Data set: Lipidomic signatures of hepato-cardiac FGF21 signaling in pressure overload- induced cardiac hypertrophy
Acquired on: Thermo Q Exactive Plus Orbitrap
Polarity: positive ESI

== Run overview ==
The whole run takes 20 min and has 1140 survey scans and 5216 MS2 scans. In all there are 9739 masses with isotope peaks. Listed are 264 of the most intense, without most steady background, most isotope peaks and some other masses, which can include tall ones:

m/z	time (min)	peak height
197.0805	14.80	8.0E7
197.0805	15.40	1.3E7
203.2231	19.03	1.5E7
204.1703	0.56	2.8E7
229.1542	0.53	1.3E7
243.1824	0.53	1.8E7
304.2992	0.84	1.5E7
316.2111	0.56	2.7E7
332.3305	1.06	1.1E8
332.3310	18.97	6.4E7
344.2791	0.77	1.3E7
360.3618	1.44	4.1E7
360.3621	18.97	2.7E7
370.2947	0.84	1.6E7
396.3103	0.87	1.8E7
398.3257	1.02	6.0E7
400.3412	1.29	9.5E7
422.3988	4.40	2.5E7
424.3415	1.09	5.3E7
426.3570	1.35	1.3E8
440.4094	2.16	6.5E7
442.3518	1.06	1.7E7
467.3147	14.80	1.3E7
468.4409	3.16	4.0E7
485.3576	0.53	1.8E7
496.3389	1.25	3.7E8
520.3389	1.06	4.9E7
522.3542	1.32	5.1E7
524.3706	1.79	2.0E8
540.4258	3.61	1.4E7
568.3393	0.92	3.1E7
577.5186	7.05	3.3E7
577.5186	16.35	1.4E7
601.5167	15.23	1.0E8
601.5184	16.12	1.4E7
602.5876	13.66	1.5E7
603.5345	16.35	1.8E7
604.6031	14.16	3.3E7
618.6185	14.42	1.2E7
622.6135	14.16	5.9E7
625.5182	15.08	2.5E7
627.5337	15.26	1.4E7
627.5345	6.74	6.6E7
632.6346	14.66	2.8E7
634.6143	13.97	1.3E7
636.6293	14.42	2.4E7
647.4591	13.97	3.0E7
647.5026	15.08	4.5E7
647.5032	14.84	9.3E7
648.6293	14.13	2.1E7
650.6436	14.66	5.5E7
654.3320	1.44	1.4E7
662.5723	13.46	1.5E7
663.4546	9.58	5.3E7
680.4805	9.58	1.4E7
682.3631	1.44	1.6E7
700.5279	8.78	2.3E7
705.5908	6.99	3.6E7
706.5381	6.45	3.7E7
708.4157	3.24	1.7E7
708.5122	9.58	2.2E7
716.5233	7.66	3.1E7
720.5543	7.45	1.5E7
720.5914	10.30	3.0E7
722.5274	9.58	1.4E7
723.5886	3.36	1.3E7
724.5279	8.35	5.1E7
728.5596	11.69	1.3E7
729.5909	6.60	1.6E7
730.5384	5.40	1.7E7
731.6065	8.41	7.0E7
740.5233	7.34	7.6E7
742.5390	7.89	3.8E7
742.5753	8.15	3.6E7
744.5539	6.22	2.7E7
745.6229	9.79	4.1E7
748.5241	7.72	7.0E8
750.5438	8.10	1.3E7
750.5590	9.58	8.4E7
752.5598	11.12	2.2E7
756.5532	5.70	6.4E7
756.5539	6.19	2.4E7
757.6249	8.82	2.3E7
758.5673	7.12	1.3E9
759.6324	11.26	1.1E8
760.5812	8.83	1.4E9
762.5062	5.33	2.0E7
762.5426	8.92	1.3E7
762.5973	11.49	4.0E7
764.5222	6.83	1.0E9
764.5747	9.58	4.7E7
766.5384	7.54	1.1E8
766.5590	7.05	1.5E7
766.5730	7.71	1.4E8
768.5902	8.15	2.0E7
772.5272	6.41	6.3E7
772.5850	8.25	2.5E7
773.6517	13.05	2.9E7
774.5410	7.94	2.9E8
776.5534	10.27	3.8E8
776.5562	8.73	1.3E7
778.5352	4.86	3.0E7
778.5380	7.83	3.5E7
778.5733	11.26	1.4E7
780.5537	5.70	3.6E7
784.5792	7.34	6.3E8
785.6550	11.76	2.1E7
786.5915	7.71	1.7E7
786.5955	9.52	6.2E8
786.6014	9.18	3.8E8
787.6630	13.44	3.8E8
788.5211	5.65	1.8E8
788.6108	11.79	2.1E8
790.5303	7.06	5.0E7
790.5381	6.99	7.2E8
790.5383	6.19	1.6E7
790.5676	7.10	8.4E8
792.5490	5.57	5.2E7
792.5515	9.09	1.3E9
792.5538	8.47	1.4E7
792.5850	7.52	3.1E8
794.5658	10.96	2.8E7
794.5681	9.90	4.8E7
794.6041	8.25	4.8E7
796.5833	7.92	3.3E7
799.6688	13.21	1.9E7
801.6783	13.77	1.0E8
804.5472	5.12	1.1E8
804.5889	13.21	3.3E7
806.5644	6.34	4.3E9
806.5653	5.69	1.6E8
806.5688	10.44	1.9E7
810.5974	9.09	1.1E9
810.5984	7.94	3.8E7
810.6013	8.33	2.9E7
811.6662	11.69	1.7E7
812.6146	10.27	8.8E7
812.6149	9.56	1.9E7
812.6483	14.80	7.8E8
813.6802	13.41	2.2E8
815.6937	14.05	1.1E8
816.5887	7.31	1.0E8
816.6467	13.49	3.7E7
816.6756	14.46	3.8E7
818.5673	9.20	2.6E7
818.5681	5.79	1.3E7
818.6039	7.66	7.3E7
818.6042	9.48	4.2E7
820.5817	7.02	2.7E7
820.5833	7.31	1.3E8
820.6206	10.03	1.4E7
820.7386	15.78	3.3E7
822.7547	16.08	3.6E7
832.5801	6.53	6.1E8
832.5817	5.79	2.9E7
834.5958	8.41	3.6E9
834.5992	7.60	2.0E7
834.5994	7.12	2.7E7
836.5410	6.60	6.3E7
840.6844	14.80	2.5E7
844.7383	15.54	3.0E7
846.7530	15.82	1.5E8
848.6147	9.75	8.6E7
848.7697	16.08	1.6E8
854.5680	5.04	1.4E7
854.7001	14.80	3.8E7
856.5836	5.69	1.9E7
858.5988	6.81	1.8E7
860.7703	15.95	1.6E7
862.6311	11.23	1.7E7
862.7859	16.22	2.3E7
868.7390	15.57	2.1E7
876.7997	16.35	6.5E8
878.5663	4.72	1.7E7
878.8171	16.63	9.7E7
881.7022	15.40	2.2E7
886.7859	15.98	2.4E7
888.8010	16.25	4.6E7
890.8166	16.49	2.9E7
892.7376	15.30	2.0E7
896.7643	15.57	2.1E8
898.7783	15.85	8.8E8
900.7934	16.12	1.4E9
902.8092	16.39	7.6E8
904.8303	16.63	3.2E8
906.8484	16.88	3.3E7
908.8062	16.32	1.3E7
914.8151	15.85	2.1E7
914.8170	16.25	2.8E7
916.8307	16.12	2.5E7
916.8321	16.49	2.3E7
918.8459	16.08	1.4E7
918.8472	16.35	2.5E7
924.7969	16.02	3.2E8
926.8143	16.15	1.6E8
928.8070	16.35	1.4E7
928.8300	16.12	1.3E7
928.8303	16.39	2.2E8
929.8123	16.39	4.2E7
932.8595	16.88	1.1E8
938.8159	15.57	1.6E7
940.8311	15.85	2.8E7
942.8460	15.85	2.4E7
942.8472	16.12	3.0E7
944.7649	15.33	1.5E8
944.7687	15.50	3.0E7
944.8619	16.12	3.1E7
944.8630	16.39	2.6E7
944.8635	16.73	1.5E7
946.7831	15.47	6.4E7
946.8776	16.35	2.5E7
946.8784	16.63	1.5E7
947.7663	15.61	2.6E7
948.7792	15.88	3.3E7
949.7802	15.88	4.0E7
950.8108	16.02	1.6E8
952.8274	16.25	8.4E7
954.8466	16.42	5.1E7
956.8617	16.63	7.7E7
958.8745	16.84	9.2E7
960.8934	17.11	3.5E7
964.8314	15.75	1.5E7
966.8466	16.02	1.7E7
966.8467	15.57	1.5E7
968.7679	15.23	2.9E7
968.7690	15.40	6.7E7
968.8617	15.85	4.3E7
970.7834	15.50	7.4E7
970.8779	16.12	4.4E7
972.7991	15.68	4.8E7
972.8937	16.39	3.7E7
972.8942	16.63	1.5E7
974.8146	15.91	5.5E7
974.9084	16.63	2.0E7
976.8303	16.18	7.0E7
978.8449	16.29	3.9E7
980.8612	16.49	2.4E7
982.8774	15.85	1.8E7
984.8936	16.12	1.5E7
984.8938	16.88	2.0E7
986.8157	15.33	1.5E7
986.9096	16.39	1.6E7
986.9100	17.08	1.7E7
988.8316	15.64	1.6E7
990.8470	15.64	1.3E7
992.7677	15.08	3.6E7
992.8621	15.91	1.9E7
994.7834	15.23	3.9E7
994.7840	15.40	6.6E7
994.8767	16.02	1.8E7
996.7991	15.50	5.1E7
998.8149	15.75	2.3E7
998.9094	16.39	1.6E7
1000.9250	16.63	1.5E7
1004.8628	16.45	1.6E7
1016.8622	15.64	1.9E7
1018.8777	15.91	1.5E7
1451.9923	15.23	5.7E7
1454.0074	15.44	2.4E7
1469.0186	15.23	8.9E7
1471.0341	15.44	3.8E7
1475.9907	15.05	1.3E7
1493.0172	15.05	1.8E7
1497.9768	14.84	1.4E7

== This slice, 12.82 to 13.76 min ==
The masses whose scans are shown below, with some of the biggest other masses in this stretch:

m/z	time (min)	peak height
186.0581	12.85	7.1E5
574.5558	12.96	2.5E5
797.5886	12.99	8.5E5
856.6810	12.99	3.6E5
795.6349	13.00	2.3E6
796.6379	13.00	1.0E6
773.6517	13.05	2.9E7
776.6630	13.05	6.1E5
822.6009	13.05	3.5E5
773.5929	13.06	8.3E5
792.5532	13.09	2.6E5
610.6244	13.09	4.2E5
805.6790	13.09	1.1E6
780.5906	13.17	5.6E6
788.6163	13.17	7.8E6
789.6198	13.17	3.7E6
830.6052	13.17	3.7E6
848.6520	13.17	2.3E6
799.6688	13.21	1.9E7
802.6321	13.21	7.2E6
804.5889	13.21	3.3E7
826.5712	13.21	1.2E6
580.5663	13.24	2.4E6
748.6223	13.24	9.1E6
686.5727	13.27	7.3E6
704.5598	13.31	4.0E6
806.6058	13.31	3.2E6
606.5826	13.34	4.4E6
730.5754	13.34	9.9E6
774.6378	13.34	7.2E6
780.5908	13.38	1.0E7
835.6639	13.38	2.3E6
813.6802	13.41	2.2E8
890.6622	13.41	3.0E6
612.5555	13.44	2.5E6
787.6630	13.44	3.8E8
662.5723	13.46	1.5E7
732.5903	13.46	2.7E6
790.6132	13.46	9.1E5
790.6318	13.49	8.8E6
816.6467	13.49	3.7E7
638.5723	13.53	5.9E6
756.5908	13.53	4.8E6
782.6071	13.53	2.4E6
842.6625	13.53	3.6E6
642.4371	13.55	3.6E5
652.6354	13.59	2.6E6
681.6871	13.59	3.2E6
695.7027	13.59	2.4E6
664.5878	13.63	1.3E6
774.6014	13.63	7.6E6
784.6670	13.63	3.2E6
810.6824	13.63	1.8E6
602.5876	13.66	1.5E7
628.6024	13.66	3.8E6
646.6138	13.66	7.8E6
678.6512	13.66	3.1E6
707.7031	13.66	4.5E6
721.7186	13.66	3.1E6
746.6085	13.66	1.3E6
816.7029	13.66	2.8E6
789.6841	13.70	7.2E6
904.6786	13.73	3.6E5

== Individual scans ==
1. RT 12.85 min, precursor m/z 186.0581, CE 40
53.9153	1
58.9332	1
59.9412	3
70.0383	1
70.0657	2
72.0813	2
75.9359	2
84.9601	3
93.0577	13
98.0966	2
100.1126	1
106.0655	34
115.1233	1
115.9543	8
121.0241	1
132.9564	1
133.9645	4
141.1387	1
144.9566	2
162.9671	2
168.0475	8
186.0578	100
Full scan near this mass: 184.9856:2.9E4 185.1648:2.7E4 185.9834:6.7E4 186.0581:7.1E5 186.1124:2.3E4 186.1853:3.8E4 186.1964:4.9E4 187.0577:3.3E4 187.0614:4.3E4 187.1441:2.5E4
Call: Best ion formula, uncertain: C8H12NO2S+. This spectrum alone may not be enough to confirm it.
Annotated peaks: 70.0657 C4H8N+ loss of C4H4O2S; 72.0813 C4H10N+ loss of C4H2O2S; 93.0577 C6H7N+•; 98.0966 C6H12N+ loss of C2O2S; 106.0655 C7H8N+ loss of CH4O2S; 168.0475 C8H10NOS+ loss of H2O; 186.0578 C8H12NO2S+ precursor

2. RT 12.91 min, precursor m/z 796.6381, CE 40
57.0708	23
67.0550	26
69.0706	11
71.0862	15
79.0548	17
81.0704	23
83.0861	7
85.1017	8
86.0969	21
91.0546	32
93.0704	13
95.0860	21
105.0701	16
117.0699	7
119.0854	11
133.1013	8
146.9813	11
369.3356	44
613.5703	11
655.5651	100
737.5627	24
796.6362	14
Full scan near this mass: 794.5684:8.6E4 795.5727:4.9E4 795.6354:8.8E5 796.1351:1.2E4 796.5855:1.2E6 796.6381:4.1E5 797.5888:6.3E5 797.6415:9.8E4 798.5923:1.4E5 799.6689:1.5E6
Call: Composition C44H89N2NaO6P+; not identified further. The selected precursor is its M+1 isotope peak. The spectrum may be mixed.

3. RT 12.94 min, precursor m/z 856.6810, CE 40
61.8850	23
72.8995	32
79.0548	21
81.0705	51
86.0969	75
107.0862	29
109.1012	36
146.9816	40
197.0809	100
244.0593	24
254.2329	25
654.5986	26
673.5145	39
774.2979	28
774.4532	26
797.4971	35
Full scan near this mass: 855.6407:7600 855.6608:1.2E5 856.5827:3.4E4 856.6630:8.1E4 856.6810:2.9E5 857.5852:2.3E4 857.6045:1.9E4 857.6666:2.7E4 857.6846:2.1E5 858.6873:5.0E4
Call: By mass alone: 109.1012 C8H13+, 107.0862 C8H11+, 86.0969 C5H12N+, 81.0705 C6H9+, 79.0548 C6H7+. Commonly read as 86.0969 (leucine or isoleucine immonium), though other structures fit.

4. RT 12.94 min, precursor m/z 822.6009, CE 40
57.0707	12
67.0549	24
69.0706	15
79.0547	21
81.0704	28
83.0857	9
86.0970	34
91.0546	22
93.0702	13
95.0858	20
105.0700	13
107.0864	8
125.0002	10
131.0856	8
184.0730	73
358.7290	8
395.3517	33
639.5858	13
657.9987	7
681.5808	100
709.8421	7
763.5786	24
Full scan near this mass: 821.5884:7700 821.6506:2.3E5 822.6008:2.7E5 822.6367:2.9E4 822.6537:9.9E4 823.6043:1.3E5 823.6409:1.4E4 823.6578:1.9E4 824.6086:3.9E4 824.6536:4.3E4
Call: Best ion formula, uncertain: C47H85NO8P+.
Annotated peaks: 57.0707 C4H9+; 67.0549 C5H7+; 69.0706 C5H9+; 79.0547 C6H7+; 81.0704 C6H9+; 83.0857 C6H11+; 86.0970 C5H12N+; 91.0546 C7H7+; 93.0702 C7H9+; 95.0858 C7H11+; 105.0700 C8H9+; 107.0864 C8H11+; 125.0002 C2H6O4P+; 131.0856 C10H11+; 184.0730 C5H15NO4P+; 395.3517 C25H47O3+; 639.5858 C40H80O3P+ loss of C7H5NO5

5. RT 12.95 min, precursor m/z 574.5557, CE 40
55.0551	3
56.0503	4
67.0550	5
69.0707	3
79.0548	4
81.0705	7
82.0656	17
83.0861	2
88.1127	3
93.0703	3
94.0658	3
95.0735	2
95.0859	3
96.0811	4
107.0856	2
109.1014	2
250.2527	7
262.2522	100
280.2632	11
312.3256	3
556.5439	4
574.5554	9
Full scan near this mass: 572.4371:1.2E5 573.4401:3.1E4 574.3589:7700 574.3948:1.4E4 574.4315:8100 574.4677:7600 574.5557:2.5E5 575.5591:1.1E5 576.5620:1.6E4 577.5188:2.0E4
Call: Probably Cer 38:2;O2, C38H73NO3, as [M+H-H2O]+.
Annotated peaks: 56.0503 C3H6N+; 67.0550 C5H7+; 79.0548 C6H7+; 81.0705 C6H9+; 82.0656 C5H8N+; 96.0811 C6H10N+; 250.2527 C17H32N+; 262.2522 C18H32N+; 280.2632 C18H34NO+; 574.5554 C38H72NO2+ precursor

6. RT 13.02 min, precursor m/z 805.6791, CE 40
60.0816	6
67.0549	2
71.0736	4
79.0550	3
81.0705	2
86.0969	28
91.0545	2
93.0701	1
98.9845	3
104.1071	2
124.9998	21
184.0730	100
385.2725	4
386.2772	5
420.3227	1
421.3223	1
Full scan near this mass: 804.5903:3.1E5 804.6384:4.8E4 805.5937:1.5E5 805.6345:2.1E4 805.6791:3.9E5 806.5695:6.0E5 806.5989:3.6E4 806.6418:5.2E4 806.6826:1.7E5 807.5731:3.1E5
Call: Best ion formula, uncertain: C45H94N2O7P+.
Annotated peaks: 60.0816 C3H10N+; 86.0969 C5H12N+; 124.9998 C2H6O4P+; 184.0730 C5H15NO4P+

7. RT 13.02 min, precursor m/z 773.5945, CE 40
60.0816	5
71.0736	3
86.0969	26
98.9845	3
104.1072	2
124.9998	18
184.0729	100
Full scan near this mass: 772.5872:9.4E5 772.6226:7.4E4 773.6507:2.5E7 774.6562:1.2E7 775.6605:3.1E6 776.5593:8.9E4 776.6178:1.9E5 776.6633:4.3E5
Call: By mass alone: 86.0969 C5H12N+, 60.0816 C3H10N+. The spectrum may be mixed.

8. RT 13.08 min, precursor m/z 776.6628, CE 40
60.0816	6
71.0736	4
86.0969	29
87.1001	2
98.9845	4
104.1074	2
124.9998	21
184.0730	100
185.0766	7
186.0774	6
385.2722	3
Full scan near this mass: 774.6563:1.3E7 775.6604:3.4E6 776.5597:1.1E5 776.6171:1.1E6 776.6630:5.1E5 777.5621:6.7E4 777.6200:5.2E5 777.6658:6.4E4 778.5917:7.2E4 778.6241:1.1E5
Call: A weak lead: SM 38:1;O2, C43H87N2O6P, [M+NH4]+. This ion alone may not settle the call. The spectrum may be mixed.
Annotated peaks: 60.0816 C3H10N+; 86.0969 C5H12N+; 124.9998 C2H6O4P+

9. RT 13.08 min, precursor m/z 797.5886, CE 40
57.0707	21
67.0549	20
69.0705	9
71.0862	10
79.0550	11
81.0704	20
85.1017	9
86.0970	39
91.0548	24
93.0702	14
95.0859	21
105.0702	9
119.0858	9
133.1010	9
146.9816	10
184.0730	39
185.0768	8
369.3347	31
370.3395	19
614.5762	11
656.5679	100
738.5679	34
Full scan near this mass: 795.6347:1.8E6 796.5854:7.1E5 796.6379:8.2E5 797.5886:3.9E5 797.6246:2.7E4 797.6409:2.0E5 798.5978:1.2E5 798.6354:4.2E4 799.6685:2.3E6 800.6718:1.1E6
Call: Composition C45H83NO8P+; not identified further. Class: Glycerophospholipids. The selected precursor is its M+1 isotope peak.

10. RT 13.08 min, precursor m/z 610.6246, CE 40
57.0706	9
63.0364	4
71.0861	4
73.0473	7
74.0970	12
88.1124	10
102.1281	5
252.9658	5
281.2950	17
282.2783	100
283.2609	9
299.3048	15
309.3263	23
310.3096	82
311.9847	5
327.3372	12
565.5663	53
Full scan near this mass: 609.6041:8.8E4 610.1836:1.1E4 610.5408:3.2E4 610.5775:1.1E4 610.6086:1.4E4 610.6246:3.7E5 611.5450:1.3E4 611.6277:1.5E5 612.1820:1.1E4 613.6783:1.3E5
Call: By mass alone: 102.1281 C6H16N+, 88.1124 C5H14N+, 74.0970 C4H12N+, 57.0706 C4H9+.

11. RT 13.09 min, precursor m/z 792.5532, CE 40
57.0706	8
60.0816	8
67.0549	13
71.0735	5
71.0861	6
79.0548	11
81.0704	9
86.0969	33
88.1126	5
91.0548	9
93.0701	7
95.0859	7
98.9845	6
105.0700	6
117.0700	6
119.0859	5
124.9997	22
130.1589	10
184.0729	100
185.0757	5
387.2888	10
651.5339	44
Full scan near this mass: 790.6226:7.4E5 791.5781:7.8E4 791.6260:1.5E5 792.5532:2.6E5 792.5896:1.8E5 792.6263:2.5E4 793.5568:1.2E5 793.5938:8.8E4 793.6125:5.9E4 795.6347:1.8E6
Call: Best ion formula, uncertain: C45H79NO8P+. Class: Glycerophospholipids.
Annotated peaks: 57.0706 C4H9+; 60.0816 C3H10N+; 67.0549 C5H7+; 71.0861 C5H11+; 79.0548 C6H7+; 81.0704 C6H9+; 86.0969 C5H12N+; 88.1126 C5H14N+; 91.0548 C7H7+; 93.0701 C7H9+; 95.0859 C7H11+; 98.9845 H4O4P+; 105.0700 C8H9+; 117.0700 C9H9+; 119.0859 C9H11+; 124.9997 C2H6O4P+; 130.1589 C8H20N+; 184.0729 C5H15NO4P+; 387.2888 C25H39O3+

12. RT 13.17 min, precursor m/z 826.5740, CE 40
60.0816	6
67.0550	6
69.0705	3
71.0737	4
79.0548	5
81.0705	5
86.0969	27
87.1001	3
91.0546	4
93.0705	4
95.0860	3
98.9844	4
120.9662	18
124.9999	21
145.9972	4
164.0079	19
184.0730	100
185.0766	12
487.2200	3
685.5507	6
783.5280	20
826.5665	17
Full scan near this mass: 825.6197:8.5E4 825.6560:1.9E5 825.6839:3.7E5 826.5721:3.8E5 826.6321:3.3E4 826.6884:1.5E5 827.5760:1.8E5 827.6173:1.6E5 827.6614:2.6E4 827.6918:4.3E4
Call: Best ion formula, uncertain: C47H82NNaO7P+. Class: Glycerophospholipids.
Annotated peaks: 60.0816 C3H10N+; 67.0550 C5H7+; 79.0548 C6H7+; 81.0705 C6H9+; 86.0969 C5H12N+; 91.0546 C7H7+; 164.0079 C2H8NNaO4P+; 783.5280 C45H77NaO7P+ loss of C2H5N; 826.5665 C47H82NNaO7P+ precursor

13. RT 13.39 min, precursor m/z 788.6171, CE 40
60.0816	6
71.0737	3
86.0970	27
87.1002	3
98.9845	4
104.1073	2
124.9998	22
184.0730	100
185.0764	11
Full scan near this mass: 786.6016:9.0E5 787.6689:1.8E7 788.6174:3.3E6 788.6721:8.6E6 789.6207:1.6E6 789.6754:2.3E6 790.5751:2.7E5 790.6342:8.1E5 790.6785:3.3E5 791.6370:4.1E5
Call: Lipid PC 36:1 (C44H86NO8P, [M+H]+); chains and positions are not fixed.
Annotated peaks: 60.0816 C3H10N+; 86.0970 C5H12N+; 124.9998 C2H6O4P+; 184.0730 C5H15NO4P+

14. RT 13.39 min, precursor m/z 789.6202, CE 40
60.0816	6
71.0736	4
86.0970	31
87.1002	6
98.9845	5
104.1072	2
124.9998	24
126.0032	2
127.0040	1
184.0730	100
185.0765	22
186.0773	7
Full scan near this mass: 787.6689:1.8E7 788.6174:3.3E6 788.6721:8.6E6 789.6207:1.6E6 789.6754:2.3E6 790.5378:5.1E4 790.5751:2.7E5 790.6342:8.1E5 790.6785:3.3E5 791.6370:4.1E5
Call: Probably PC 36:1, C44H86NO8P, as [M+H]+. The selected precursor is its M+1 isotope peak. The spectrum may be mixed.

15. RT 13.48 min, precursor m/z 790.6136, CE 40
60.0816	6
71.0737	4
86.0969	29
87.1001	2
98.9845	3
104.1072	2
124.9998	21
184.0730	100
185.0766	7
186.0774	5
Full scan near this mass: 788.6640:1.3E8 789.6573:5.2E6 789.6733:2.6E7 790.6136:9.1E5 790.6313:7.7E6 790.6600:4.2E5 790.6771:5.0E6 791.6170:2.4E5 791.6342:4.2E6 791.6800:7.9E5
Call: Probably PC 36:1, C44H86NO8P, as [M+H]+. The selected precursor is its M+2 isotope peak. The spectrum may be mixed.

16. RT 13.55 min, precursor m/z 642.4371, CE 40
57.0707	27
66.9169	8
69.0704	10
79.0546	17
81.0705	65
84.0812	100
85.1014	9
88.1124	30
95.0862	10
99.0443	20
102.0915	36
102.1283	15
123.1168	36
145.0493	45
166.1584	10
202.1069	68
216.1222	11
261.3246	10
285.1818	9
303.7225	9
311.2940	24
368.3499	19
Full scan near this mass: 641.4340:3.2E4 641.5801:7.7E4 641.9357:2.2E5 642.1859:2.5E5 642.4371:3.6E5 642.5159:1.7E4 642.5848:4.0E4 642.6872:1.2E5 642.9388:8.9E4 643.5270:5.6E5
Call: By mass alone: 123.1168 C9H15+, 102.1283 C6H16N+, 95.0862 C7H11+, 88.1124 C5H14N+, 85.1014 C6H13+, 84.0812 C5H10N+, 81.0705 C6H9+, 79.0546 C6H7+, 69.0704 C5H9+, 57.0707 C4H9+. Commonly read as 84.0812 (lysine or pipecolate immonium), though other structures fit. The spectrum may be mixed.

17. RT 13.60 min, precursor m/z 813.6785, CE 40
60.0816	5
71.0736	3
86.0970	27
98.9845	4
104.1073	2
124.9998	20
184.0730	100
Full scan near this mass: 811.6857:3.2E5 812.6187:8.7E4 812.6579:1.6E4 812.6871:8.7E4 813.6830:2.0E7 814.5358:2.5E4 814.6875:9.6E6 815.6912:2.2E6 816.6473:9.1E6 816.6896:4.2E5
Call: Lipid SM 42:2;O2 (C47H93N2O6P, [M+H]+); chains and positions are not fixed.
Annotated peaks: 60.0816 C3H10N+; 86.0970 C5H12N+; 124.9998 C2H6O4P+; 184.0730 C5H15NO4P+

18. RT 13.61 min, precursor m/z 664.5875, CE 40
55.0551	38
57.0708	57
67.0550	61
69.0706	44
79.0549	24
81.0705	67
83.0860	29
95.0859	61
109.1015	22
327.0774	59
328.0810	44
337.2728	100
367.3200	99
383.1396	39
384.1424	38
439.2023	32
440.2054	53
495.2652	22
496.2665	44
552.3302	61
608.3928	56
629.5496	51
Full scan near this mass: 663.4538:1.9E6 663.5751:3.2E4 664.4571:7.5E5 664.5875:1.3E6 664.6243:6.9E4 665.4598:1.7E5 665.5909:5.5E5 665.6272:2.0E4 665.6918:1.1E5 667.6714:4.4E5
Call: The fragments point to diacylglycerol: DG 18:2_20:1, C41H74O5, [M+NH4]+.
Annotated peaks: 55.0551 C4H7+; 57.0708 C4H9+; 67.0550 C5H7+; 69.0706 C5H9+; 79.0549 C6H7+; 81.0705 C6H9+; 83.0860 C6H11+; 95.0859 C7H11+; 109.1015 C8H13+; 337.2728 C21H37O3+; 367.3200 C23H43O3+; 629.5496 C41H73O4+ loss of H2O + NH3

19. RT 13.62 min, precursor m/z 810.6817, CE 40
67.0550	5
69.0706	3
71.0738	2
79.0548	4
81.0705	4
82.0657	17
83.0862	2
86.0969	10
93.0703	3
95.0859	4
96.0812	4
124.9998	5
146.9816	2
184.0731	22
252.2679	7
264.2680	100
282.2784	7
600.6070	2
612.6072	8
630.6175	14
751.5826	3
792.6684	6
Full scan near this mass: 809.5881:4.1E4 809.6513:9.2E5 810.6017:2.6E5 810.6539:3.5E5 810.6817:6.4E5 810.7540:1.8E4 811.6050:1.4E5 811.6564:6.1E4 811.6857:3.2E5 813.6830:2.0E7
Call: Lipid HexCer 42:2;O2 (C48H91NO8, [M+H]+); chains and positions are not fixed.
Annotated peaks: 67.0550 C5H7+; 81.0705 C6H9+; 82.0657 C5H8N+; 86.0969 C5H12N+; 252.2679 C17H34N+; 264.2680 C18H34N+; 282.2784 C18H36NO+; 630.6175 C42H80NO2+ loss of C6H12O6

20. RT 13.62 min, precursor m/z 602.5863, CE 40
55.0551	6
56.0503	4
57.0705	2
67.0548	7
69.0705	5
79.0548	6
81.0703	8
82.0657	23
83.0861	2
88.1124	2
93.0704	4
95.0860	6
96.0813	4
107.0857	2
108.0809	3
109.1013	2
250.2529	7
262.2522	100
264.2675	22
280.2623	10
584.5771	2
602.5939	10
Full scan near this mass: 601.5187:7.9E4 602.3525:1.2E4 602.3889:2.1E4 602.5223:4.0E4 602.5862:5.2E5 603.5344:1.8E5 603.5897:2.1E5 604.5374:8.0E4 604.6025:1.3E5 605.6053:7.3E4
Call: Composition C40H76NO2+; not identified further. Class: Fatty Acyls.
Annotated peaks: 55.0551 C4H7+; 67.0548 C5H7+; 69.0705 C5H9+; 79.0548 C6H7+; 81.0703 C6H9+; 82.0657 C5H8N+; 93.0704 C7H9+; 95.0860 C7H11+; 250.2529 C17H32N+; 262.2522 C18H32N+; 602.5939 C40H76NO2+ precursor

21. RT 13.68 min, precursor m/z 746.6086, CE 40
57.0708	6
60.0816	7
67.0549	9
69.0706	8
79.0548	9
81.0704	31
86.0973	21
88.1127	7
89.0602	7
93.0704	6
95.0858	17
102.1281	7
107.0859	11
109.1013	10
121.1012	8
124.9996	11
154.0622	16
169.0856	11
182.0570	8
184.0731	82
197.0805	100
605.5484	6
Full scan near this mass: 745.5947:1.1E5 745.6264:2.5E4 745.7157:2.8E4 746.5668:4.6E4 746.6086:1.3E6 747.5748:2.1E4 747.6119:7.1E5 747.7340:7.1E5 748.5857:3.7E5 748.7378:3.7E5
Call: Level 3: PC O-34:1 | C42H84NO7P | [M+H]+. Only the total of carbons and double bonds is known.
Annotated peaks: 57.0708 C4H9+; 60.0816 C3H10N+; 67.0549 C5H7+; 69.0706 C5H9+; 79.0548 C6H7+; 81.0704 C6H9+; 86.0973 C5H12N+; 88.1127 C5H14N+; 93.0704 C7H9+; 95.0858 C7H11+; 102.1281 C6H16N+; 107.0859 C8H11+; 109.1013 C8H13+; 121.1012 C9H13+; 124.9996 C2H6O4P+; 154.0622 C8H10O3+•; 169.0856 C9H13O3+; 184.0731 C5H15NO4P+; 197.0805 C10H13O4+

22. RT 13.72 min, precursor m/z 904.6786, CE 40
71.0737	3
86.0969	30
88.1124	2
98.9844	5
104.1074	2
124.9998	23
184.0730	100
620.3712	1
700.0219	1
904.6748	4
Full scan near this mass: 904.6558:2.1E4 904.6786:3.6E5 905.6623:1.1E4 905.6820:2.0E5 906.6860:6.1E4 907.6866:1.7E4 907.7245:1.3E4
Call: Composition C53H95NO8P+; not identified further. Class: Glycerophospholipids.
Annotated peaks: 86.0969 C5H12N+; 98.9844 H4O4P+; 124.9998 C2H6O4P+; 184.0730 C5H15NO4P+; 904.6748 C53H95NO8P+ precursor

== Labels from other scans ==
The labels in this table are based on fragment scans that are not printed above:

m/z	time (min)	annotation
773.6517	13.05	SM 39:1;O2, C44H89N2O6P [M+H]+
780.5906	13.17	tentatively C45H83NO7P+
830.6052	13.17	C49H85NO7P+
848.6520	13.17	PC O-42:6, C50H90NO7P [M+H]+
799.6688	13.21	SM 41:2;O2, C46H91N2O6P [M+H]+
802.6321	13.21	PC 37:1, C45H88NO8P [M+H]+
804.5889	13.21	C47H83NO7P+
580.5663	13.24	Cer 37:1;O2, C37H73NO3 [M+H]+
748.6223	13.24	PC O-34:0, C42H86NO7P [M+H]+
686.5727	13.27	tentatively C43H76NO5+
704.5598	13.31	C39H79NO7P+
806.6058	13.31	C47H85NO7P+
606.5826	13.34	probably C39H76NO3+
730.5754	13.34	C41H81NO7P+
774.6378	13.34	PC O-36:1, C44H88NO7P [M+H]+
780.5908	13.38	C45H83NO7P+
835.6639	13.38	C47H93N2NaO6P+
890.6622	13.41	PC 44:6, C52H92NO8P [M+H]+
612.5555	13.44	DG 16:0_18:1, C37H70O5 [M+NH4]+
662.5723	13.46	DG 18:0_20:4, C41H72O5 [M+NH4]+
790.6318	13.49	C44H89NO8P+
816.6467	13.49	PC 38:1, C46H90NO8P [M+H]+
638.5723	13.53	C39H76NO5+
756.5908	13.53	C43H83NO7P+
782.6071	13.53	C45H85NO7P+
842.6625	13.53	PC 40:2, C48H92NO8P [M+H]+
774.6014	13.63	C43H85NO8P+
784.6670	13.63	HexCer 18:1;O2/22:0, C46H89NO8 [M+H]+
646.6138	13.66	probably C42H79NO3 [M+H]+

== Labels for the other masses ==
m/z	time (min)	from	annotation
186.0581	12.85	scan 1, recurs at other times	tentatively C8H12NO2S+ (perhaps background, or a peak's tail)
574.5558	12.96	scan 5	likely Cer 38:2;O2, C38H73NO3 [M+H-H2O]+
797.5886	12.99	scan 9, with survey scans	probably an isotope peak of 796.5854
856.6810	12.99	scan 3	unassigned
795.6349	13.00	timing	probably [M+Na]+ of the molecule that gives 773.6517 (SM 39:1;O2)
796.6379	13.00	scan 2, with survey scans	probably an isotope peak of 795.6349
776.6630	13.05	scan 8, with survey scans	probably an isotope peak of 773.6517, and not the ion that its scan alone suggests
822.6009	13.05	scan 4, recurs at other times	tentatively C47H85NO8P+ (perhaps background, or a peak's tail)
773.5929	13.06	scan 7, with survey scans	probably an isotope peak of 772.5867
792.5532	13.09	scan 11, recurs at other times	tentatively C45H79NO8P+ (perhaps background, or a peak's tail)
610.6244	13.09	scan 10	unassigned
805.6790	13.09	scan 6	tentatively C45H94N2O7P+
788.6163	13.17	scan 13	PC 36:1, C44H86NO8P [M+H]+
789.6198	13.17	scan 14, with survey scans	probably an isotope peak of 788.6163
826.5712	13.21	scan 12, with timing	tentatively C47H82NNaO7P+, though it may just be [M+K]+ of the molecule that gives 788.6163 (PC 36:1)
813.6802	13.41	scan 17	SM 42:2;O2, C47H93N2O6P [M+H]+
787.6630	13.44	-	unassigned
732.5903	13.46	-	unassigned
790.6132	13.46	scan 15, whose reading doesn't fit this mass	unassigned
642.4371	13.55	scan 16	unassigned
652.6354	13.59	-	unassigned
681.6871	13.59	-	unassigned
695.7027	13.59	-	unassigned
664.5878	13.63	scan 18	DG 18:2_20:1, C41H74O5 [M+NH4]+
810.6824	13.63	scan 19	HexCer 42:2;O2, C48H91NO8 [M+H]+
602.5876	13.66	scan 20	C40H76NO2+
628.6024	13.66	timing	probably [M+H-H2O]+ of the molecule that gives 646.6138 (C42H79NO3)
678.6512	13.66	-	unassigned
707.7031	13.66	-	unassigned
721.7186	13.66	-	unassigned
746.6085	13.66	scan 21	PC O-34:1, C42H84NO7P [M+H]+
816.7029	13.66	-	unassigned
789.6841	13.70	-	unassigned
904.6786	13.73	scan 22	C53H95NO8P+

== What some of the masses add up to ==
- At 13.05 min, 2 masses probably come from one molecule, SM 39:1;O2 (C44H89N2O6P): 773.6517 [M+H]+ and 795.6349 [M+Na]+.
- At 13.66 min, 2 masses probably come from one molecule, C42H79NO3: 646.6138 [M+H]+ and 628.6024 [M+H-H2O]+.